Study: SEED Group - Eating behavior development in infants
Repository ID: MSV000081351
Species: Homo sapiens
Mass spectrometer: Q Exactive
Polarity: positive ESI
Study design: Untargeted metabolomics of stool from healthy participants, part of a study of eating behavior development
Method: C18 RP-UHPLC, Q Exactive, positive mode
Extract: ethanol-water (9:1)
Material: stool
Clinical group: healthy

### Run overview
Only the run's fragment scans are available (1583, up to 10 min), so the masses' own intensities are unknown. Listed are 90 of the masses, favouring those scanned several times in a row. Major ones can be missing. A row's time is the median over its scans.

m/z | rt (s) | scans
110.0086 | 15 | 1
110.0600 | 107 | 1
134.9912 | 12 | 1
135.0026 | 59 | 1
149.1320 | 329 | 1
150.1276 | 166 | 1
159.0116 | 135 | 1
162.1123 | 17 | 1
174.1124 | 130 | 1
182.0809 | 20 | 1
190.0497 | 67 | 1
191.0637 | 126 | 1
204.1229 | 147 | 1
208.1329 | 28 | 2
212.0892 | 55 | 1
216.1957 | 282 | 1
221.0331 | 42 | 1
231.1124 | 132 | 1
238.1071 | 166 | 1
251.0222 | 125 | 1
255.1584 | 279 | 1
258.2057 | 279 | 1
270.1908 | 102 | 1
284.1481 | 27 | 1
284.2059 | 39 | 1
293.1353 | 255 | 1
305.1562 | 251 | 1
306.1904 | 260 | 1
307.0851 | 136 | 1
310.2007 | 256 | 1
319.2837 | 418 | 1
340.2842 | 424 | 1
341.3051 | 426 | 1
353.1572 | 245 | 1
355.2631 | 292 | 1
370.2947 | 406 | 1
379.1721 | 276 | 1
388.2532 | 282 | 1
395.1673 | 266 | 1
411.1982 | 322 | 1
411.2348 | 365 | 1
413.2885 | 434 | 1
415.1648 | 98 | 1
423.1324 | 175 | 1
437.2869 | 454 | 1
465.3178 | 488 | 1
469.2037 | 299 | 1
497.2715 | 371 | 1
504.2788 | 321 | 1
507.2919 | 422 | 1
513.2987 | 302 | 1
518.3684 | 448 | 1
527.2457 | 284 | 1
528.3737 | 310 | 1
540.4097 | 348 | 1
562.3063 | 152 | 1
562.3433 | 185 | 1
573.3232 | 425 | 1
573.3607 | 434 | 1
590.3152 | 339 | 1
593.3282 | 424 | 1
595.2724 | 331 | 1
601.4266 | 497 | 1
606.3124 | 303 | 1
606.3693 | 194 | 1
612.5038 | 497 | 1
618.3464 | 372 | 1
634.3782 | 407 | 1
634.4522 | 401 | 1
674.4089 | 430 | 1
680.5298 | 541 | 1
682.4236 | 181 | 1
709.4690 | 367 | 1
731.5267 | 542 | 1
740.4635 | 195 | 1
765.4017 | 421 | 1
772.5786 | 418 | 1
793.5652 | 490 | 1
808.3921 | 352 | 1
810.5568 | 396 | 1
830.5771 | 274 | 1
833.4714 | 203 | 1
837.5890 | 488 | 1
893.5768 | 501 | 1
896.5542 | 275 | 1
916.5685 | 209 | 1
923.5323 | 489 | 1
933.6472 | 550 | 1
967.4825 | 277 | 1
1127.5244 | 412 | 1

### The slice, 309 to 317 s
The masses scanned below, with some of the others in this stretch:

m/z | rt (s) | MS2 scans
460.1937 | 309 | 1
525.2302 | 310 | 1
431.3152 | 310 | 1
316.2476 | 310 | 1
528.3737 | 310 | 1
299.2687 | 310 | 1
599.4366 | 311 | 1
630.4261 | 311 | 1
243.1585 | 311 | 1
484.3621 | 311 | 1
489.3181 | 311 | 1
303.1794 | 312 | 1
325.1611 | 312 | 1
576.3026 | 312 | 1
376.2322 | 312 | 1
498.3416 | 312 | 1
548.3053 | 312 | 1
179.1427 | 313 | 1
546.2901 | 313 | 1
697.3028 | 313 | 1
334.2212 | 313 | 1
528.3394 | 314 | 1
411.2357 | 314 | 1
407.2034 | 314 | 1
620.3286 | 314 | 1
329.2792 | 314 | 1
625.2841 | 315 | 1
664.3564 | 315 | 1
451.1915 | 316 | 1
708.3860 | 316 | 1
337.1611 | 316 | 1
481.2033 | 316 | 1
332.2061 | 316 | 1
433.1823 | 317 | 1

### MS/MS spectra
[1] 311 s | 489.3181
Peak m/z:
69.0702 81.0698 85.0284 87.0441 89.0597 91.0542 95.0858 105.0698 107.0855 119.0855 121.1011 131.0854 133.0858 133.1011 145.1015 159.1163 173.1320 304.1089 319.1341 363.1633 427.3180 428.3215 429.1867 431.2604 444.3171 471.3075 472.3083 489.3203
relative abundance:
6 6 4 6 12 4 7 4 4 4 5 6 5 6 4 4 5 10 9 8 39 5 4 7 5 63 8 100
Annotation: Ion C27H46NaO6+, likely [M+Na]+ of C27H46O6; structure open. (p = 0.96).
Peak formulas, by exact mass:
  69.0702: C5H9+
  81.0698: C6H9+
  85.0284: C4H5O2+
  87.0441: C4H7O2+
  91.0542: C7H7+
  95.0858: C7H11+
  105.0698: C8H9+
  107.0855: C8H11+
  119.0855: C9H11+
  121.1011: C9H13+
  131.0854: C10H11+
  145.1015: C11H13+
  159.1163: C12H15+
  173.1320: C13H17+
  427.3180: C26H44NaO3+
  471.3075: C27H44NaO5+
  489.3203: C27H46NaO6+ precursor

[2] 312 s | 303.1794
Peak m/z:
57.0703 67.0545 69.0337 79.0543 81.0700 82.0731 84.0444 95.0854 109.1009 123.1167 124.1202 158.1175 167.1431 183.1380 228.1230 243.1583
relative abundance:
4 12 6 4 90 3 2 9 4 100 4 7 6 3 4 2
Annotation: Ion C15H27O6+, likely [M+H]+ of C15H26O6; structure open. (p = 0.93).
Peak formulas, by exact mass:
  67.0545: C5H7+
  69.0337: C4H5O+
  81.0700: C6H9+
  95.0854: C7H11+
  123.1167: C9H15+
  167.1431: C11H19O+

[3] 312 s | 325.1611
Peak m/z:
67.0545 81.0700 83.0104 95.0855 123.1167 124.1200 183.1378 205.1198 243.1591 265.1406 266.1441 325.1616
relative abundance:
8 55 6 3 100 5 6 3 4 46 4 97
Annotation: Appears at about the same time as scan 2, and the two masses fit one molecule, C15H26O6, as [M+H]+ there and [M+Na]+ here. The ion is then C15H26NaO6+.
Peak formulas, by exact mass:
  67.0545: C5H7+
  81.0700: C6H9+
  83.0104: C2H4NaO2+
  123.1167: C9H15+
  183.1378: C11H19O2+
  243.1591: C13H23O4+
  265.1406: C13H22NaO4+
  325.1616: C15H26NaO6+ precursor
Structure candidates for C15H26O6 [M+Na]+, most likely first:
  (3,6-diacetyloxy-2,4-dimethylheptyl) acetate, CC(=O)OCC(C)C(OC(C)=O)C(C)CC(C)OC(C)=O: 5%
  [(3R,4S,6R)-4,6-diacetyloxy-7-methyloctan-3-yl] acetate, CCC(OC(C)=O)C(CC(OC(C)=O)C(C)C)OC(C)=O: 4%
  CCCCCC(OC(C)=O)C(CCOC(C)=O)OC(C)=O (in silico): 3%
  none of these: 88%

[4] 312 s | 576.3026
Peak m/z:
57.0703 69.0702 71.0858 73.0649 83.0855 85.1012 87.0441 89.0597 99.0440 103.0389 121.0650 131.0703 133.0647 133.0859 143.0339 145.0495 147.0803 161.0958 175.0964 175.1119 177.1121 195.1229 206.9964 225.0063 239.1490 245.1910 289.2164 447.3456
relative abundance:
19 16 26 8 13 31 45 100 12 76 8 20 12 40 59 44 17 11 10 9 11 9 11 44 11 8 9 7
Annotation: Ion C24H50NO12S+, likely [M+NH4]+ of C24H46O12S; structure open. (p = 0.89).
Peak formulas, by exact mass:
  57.0703: C4H9+
  69.0702: C5H9+
  71.0858: C5H11+
  73.0649: C4H9O+
  83.0855: C6H11+
  85.1012: C6H13+
  87.0441: C4H7O2+
  89.0597: C4H9O2+
  99.0440: C5H7O2+
  103.0389: C4H7O3+
  121.0650: C8H9O+
  131.0703: C6H11O3+
  133.0647: C9H9O+
  143.0339: C6H7O4+
  145.0495: C6H9O4+
  147.0803: C10H11O+
  161.0958: C11H13O+
  175.0964: C8H15O4+
  175.1119: C12H15O+
  177.1121: C8H17O4+
  195.1229: C8H19O5+
  206.9964: C6H7O6S+
  225.0063: C6H9O7S+
  239.1490: C10H23O6+
  245.1910: C17H25O+
  289.2164: C19H29O2+

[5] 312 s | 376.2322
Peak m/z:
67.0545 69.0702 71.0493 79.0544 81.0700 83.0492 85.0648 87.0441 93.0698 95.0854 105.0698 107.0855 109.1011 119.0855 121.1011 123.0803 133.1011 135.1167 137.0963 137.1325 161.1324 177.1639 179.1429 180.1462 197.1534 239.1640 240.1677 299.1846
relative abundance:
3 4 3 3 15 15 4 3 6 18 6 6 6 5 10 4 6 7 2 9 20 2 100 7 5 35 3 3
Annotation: Ion C18H34NO7+, likely [M+NH4]+ of C18H30O7; structure open. (p = 0.99).
Peak formulas, by exact mass:
  81.0700: C6H9+
  83.0492: C5H7O+
  85.0648: C5H9O+
  93.0698: C7H9+
  95.0854: C7H11+
  105.0698: C8H9+
  107.0855: C8H11+
  109.1011: C8H13+
  119.0855: C9H11+
  121.1011: C9H13+
  123.0803: C8H11O+
  135.1167: C10H15+
  137.1325: C10H17+
  161.1324: C12H17+
  179.1429: C12H19O+
  197.1534: C12H21O2+
  239.1640: C14H23O3+

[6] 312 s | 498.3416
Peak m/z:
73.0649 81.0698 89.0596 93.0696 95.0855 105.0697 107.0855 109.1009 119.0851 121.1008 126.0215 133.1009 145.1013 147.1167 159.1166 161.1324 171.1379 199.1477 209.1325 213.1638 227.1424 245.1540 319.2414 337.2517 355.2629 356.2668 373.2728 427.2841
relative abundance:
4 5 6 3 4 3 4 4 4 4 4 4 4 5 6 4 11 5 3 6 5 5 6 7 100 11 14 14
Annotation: [M+NH4]+ of C27H44O7; a weak lead is CCOC(=O)OC1CCC2(C)C(C1)CC(O)C1C2CC(O)C2(C)C(C(C)CCC(=O)O)CCC12 or something close to it. (p = 0.51). Class: Steroids and steroid derivatives.
Peak formulas, by exact mass:
  81.0698: C6H9+
  107.0855: C8H11+
  121.1008: C9H13+
  145.1013: C11H13+
  147.1167: C11H15+
  159.1166: C12H15+
  161.1324: C12H17+
  171.1379: C10H19O2+
  199.1477: C15H19+
  213.1638: C16H21+
  227.1424: C16H19O+
  245.1540: C16H21O2+
  319.2414: C24H31+
  337.2517: C24H33O+
  355.2629: C24H35O2+
  373.2728: C24H37O3+
  427.2841: C27H39O4+
Structure candidates for C27H44O7 [M+NH4]+, most likely first:
  CCOC(=O)OC1CCC2(C)C(C1)CC(O)C1C2CC(O)C2(C)C(C(C)CCC(=O)O)CCC12: 32%
  CCOC(=O)OC(=O)CCC(C)C1CCC2C3C(O)CC4CC(O)CCC4(C)C3CC(O)C12C: 8%
  CC(O)C(=O)OC1CCC2(C)C(C1)CC(O)C1C2CC(O)C2(C)C(C(C)CCC(=O)O)CCC12 (in silico): 5%
  COC(=O)COC(=O)CCC(C)C1CCC2C3C(O)CC4CC(O)CCC4(C)C3CC(O)C12C: 4%
  none of these: 51%

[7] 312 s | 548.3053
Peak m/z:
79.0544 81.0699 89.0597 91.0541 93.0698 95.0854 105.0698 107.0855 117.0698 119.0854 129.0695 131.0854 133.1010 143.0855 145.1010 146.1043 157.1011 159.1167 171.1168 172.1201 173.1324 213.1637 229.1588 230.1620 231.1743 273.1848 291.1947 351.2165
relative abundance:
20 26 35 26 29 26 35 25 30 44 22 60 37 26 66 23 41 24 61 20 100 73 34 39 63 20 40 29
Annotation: Ion C26H46NO11+, likely [M+NH4]+ of C26H42O11; structure open. (p = 0.92).
Peak formulas, by exact mass:
  79.0544: C6H7+
  81.0699: C6H9+
  89.0597: C4H9O2+
  91.0541: C7H7+
  93.0698: C7H9+
  95.0854: C7H11+
  105.0698: C8H9+
  107.0855: C8H11+
  117.0698: C9H9+
  119.0854: C9H11+
  129.0695: C10H9+
  131.0854: C10H11+
  143.0855: C11H11+
  145.1010: C11H13+
  157.1011: C12H13+
  159.1167: C12H15+
  171.1168: C13H15+
  173.1324: C13H17+
  213.1637: C16H21+
  229.1588: C16H21O+
  231.1743: C16H23O+
  273.1848: C18H25O2+
  291.1947: C18H27O3+
  351.2165: C20H31O5+

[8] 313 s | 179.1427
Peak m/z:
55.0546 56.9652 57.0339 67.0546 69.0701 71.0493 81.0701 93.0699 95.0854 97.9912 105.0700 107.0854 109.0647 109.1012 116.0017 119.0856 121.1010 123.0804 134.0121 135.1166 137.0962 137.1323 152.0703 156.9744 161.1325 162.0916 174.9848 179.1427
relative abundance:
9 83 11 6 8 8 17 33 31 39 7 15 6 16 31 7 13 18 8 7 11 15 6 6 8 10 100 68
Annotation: The ion is C12H19O+.

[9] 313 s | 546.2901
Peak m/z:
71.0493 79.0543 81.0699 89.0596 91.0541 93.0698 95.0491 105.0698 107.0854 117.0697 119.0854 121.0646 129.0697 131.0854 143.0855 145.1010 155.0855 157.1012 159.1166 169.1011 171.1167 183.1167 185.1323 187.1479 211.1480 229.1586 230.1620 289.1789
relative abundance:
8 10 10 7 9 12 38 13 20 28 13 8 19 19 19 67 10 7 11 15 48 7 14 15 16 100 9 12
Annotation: Ion C26H44NO11+, likely [M+NH4]+ of C26H40O11; structure open. (p = 0.99).
Peak formulas, by exact mass:
  71.0493: C4H7O+
  79.0543: C6H7+
  81.0699: C6H9+
  89.0596: C4H9O2+
  91.0541: C7H7+
  93.0698: C7H9+
  95.0491: C6H7O+
  105.0698: C8H9+
  107.0854: C8H11+
  117.0697: C9H9+
  119.0854: C9H11+
  121.0646: C8H9O+
  129.0697: C10H9+
  131.0854: C10H11+
  143.0855: C11H11+
  145.1010: C11H13+
  155.0855: C12H11+
  157.1012: C12H13+
  159.1166: C12H15+
  169.1011: C13H13+
  171.1167: C13H15+
  183.1167: C14H15+
  185.1323: C14H17+
  187.1479: C14H19+
  211.1480: C16H19+
  229.1586: C16H21O+
  289.1789: C18H25O3+

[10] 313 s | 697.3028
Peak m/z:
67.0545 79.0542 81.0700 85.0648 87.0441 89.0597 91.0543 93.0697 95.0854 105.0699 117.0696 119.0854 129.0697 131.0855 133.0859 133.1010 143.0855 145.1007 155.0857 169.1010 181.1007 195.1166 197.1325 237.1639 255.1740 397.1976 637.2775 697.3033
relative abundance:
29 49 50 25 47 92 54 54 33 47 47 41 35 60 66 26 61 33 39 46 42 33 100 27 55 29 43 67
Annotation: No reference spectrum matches. Ranked ion formulas (unconfirmed): C34H49O15+ 0.20. Small ions: 169.1010 C13H13+, 155.0857 C12H11+, 145.1007 C11H13+, 143.0855 C11H11+, 131.0855 C10H11+, 129.0697 C10H9+, 119.0854 C9H11+, 117.0696 C9H9+, 105.0699 C8H9+, 95.0854 C7H11+, 93.0697 C7H9+, 91.0543 C7H7+, 89.0597 C4H9O2+, 87.0441 C4H7O2+, 85.0648 C5H9O+, 81.0700 C6H9+, 79.0542 C6H7+, 67.0545 C5H7+. Commonly read as 91.0543 (benzyl or tropylium), 89.0597 (polyethylene glycol unit), though other structures fit.

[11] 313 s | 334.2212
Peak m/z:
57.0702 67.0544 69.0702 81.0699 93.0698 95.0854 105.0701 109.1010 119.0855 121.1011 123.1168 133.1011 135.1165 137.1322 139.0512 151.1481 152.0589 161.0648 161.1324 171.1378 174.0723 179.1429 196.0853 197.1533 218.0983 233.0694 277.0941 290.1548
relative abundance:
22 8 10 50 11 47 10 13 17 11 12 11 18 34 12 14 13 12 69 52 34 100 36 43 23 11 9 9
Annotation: Best ion formula, uncertain: C16H32NO6+. This ion alone may not settle the call. (p = 0.88).
Peak formulas, by exact mass:
  57.0702: C4H9+
  67.0544: C5H7+
  69.0702: C5H9+
  81.0699: C6H9+
  93.0698: C7H9+
  95.0854: C7H11+
  105.0701: C8H9+
  109.1010: C8H13+
  119.0855: C9H11+
  121.1011: C9H13+
  123.1168: C9H15+
  135.1165: C10H15+
  137.1322: C10H17+
  151.1481: C11H19+
  161.1324: C12H17+
  171.1378: C10H19O2+
  179.1429: C12H19O+
  197.1533: C12H21O2+

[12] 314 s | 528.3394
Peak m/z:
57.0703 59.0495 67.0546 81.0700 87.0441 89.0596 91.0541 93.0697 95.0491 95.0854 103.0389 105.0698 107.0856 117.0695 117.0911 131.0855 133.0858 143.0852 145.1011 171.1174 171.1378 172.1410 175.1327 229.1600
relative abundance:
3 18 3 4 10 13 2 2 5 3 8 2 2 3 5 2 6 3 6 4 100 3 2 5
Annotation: Best ion formula, uncertain: C24H50NO11+. This ion alone may not settle the call. (p = 0.54).
Peak formulas, by exact mass:
  59.0495: C3H7O+
  87.0441: C4H7O2+
  89.0596: C4H9O2+
  95.0491: C6H7O+
  103.0389: C4H7O3+
  117.0911: C6H13O2+
  145.1011: C11H13+
  171.1378: C10H19O2+

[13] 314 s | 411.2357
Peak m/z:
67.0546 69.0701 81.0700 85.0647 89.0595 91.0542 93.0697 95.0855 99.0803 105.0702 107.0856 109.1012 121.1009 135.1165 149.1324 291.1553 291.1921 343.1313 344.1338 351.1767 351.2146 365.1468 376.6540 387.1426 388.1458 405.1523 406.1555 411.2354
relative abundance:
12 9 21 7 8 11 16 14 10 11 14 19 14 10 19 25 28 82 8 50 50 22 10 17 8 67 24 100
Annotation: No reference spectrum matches. No formula scored well. Precursor loses C2H4O2 to 351.2146. Small ions: 149.1324 C11H17+, 135.1165 C10H15+, 121.1009 C9H13+, 109.1012 C8H13+, 107.0856 C8H11+, 105.0702 C8H9+, 99.0803 C6H11O+, 95.0855 C7H11+, 93.0697 C7H9+, 91.0542 C7H7+, 89.0595 C4H9O2+, 85.0647 C5H9O+, 81.0700 C6H9+, 69.0701 C5H9+, 67.0546 C5H7+.

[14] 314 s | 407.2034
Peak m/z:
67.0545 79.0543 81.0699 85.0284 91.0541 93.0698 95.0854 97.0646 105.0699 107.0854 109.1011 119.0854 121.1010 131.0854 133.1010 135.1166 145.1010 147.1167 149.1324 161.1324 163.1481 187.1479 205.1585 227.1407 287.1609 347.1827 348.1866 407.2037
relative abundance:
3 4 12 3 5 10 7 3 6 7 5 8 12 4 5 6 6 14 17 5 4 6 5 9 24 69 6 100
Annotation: Ion C20H32NaO7+, likely [M+Na]+ of C20H32O7; structure open. (p = 0.96).
Peak formulas, by exact mass:
  67.0545: C5H7+
  79.0543: C6H7+
  81.0699: C6H9+
  85.0284: C4H5O2+
  91.0541: C7H7+
  93.0698: C7H9+
  95.0854: C7H11+
  97.0646: C6H9O+
  105.0699: C8H9+
  107.0854: C8H11+
  109.1011: C8H13+
  119.0854: C9H11+
  121.1010: C9H13+
  131.0854: C10H11+
  135.1166: C10H15+
  145.1010: C11H13+
  147.1167: C11H15+
  149.1324: C11H17+
  161.1324: C12H17+
  163.1481: C12H19+
  187.1479: C14H19+
  205.1585: C14H21O+
  227.1407: C14H20NaO+
  287.1609: C16H24NaO3+
  347.1827: C18H28NaO5+
  407.2037: C20H32NaO7+ precursor

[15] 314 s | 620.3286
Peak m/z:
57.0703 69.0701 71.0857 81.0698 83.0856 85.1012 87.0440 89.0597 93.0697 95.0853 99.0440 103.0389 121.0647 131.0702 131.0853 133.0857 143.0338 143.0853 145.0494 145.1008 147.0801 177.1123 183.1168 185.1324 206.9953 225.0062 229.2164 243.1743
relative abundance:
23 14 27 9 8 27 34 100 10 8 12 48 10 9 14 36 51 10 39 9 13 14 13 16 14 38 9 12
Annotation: Ion C26H54NO13S+, likely [M+NH4]+ of C26H50O13S; structure open. This scan alone may not settle the call. (p = 0.74).
Peak formulas, by exact mass:
  57.0703: C4H9+
  69.0701: C5H9+
  71.0857: C5H11+
  81.0698: C6H9+
  83.0856: C6H11+
  85.1012: C6H13+
  87.0440: C4H7O2+
  89.0597: C4H9O2+
  93.0697: C7H9+
  95.0853: C7H11+
  99.0440: C5H7O2+
  103.0389: C4H7O3+
  121.0647: C8H9O+
  131.0702: C6H11O3+
  131.0853: C10H11+
  143.0338: C6H7O4+
  143.0853: C11H11+
  145.0494: C6H9O4+
  145.1008: C11H13+
  147.0801: C10H11O+
  177.1123: C8H17O4+
  183.1168: C14H15+
  185.1324: C14H17+
  206.9953: C6H7O6S+
  225.0062: C6H9O7S+
  229.2164: C14H29O2+
  243.1743: C17H23O+

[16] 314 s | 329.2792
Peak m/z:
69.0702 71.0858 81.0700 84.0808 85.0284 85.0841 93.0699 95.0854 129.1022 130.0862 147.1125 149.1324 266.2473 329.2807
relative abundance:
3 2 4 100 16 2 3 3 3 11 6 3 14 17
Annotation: Ion C18H37N2O3+, likely [M+H]+ of C18H36N2O3; structure open. (p = 0.94). Class: Carboxylic acids and derivatives.
Peak formulas, by exact mass:
  84.0808: C5H10N+
  85.0284: C4H5O2+
  130.0862: C6H12NO2+
  147.1125: C6H15N2O2+
  266.2473: C17H32NO+
  329.2807: C18H37N2O3+ precursor
Structure candidates for C18H36N2O3 [M+H]+, most likely first:
  Lauroyl Lysine, CCCCCCCCCCCC(=O)NCCCCC(N)C(=O)O: 19%
  Lys-C12:0, CCCCCCCCCCCC(=O)NC(CCCCN)C(=O)O: 8%
  none of these: 73%

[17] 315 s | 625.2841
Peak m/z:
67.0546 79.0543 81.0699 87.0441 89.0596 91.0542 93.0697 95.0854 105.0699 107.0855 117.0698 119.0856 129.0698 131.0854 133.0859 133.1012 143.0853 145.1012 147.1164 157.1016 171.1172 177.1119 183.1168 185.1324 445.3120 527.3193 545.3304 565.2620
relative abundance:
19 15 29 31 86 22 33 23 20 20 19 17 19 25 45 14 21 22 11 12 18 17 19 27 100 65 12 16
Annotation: Elutes with scan 15, and together they fit one molecule, C26H50O13S, as [M+NH4]+ there and [M+Na]+ here. So this ion is probably C26H50NaO13S+.
Peak formulas, by exact mass:
  67.0546: C5H7+
  79.0543: C6H7+
  81.0699: C6H9+
  87.0441: C4H7O2+
  89.0596: C4H9O2+
  91.0542: C7H7+
  93.0697: C7H9+
  95.0854: C7H11+
  105.0699: C8H9+
  107.0855: C8H11+
  117.0698: C9H9+
  119.0856: C9H11+
  129.0698: C10H9+
  131.0854: C10H11+
  143.0853: C11H11+
  145.1012: C11H13+
  147.1164: C11H15+
  157.1016: C12H13+
  171.1172: C13H15+
  177.1119: C8H17O4+
  185.1324: C14H17+
  445.3120: C22H46NaO7+
  527.3193: C26H48NaO9+
  545.3304: C26H50NaO10+

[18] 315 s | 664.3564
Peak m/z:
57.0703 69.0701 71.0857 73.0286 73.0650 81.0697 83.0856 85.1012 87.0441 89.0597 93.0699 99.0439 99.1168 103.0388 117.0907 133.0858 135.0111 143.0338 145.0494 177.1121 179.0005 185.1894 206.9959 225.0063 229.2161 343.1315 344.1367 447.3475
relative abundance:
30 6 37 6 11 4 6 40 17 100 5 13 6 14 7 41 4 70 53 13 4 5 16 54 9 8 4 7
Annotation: Ion C28H58NO14S+, likely [M+NH4]+ of C28H54O14S; structure open. (p = 0.93). Class: Fatty Acyls.
Peak formulas, by exact mass:
  57.0703: C4H9+
  69.0701: C5H9+
  71.0857: C5H11+
  73.0286: C3H5O2+
  73.0650: C4H9O+
  81.0697: C6H9+
  83.0856: C6H11+
  85.1012: C6H13+
  87.0441: C4H7O2+
  89.0597: C4H9O2+
  93.0699: C7H9+
  99.0439: C5H7O2+
  99.1168: C7H15+
  103.0388: C4H7O3+
  117.0907: C6H13O2+
  135.0111: C4H7O3S+
  143.0338: C6H7O4+
  145.0494: C6H9O4+
  177.1121: C8H17O4+
  179.0005: C5H7O5S+
  185.1894: C12H25O+
  206.9959: C6H7O6S+
  225.0063: C6H9O7S+
  229.2161: C14H29O2+
  343.1315: C23H19O3+
Structure candidates for C28H54O14S [M+NH4]+, most likely first:
  CCCCCCCCCCOCCOCCOCCOCCOCCOCCOCCOC(=O)CC(C(=O)O)S(=O)(=O)O (in silico): 5%
  CCCCCCCCCCOCCOCCOCCOCCOCCOCCOCCOC(=O)C(CC(=O)O)S(=O)(=O)O (in silico): 5%
  none of these: 90%

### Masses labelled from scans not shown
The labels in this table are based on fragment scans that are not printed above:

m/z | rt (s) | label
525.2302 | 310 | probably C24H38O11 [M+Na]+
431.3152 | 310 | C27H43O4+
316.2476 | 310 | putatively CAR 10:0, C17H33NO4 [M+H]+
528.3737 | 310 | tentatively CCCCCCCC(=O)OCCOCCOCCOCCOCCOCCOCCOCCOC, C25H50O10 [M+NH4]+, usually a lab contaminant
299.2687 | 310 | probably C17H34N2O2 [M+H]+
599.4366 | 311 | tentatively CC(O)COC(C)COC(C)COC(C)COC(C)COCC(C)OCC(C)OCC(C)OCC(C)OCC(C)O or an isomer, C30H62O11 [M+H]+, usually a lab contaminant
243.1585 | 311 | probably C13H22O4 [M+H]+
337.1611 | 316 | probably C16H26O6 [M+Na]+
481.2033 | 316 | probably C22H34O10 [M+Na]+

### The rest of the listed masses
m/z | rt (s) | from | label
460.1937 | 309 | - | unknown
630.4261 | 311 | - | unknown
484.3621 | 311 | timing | probably [M+NH4]+ of the molecule that gives 489.3181 (C27H46O6)
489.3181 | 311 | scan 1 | probably C27H46O6 [M+Na]+
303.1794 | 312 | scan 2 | probably C15H26O6 [M+H]+
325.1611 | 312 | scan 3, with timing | probably [M+Na]+ of the molecule that gives 303.1794 (C15H26O6)
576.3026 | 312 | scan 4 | probably C24H46O12S [M+NH4]+
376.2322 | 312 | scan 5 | probably C18H30O7 [M+NH4]+
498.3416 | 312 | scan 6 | tentatively CCOC(=O)OC1CCC2(C)C(C1)CC(O)C1C2CC(O)C2(C)C(C(C)CCC(=O)O)CCC12 or an isomer, C27H44O7 [M+NH4]+
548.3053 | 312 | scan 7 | probably C26H42O11 [M+NH4]+
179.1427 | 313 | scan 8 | probably C12H19O+
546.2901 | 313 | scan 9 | probably C26H40O11 [M+NH4]+
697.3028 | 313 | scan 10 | unknown
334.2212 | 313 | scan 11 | tentatively C16H32NO6+
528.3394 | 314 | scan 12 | tentatively C24H50NO11+
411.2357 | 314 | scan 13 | unknown
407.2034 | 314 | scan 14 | probably C20H32O7 [M+Na]+
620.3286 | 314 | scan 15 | probably C26H50O13S [M+NH4]+
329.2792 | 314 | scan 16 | probably C18H36N2O3 [M+H]+
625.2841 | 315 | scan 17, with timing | probably [M+Na]+ of the molecule that gives 620.3286 (C26H50O13S)
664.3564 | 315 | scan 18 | probably C28H54O14S [M+NH4]+
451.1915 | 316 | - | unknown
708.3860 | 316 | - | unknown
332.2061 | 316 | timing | probably [M+NH4]+ of the molecule that gives 337.1611 (C16H26O6)
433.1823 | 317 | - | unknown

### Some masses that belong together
- At 311 s, 2 masses probably come from one molecule, C27H46O6: 489.3181 [M+Na]+ and 484.3621 [M+NH4]+.
- At 312 s, 2 masses probably come from one molecule, C15H26O6: 303.1794 [M+H]+ and 325.1611 [M+Na]+.
- At 314 s, 2 masses probably come from one molecule, C26H50O13S: 620.3286 [M+NH4]+ and 625.2841 [M+Na]+.
- At 316 s, 2 masses probably come from one molecule, C16H26O6: 337.1611 [M+Na]+ and 332.2061 [M+NH4]+.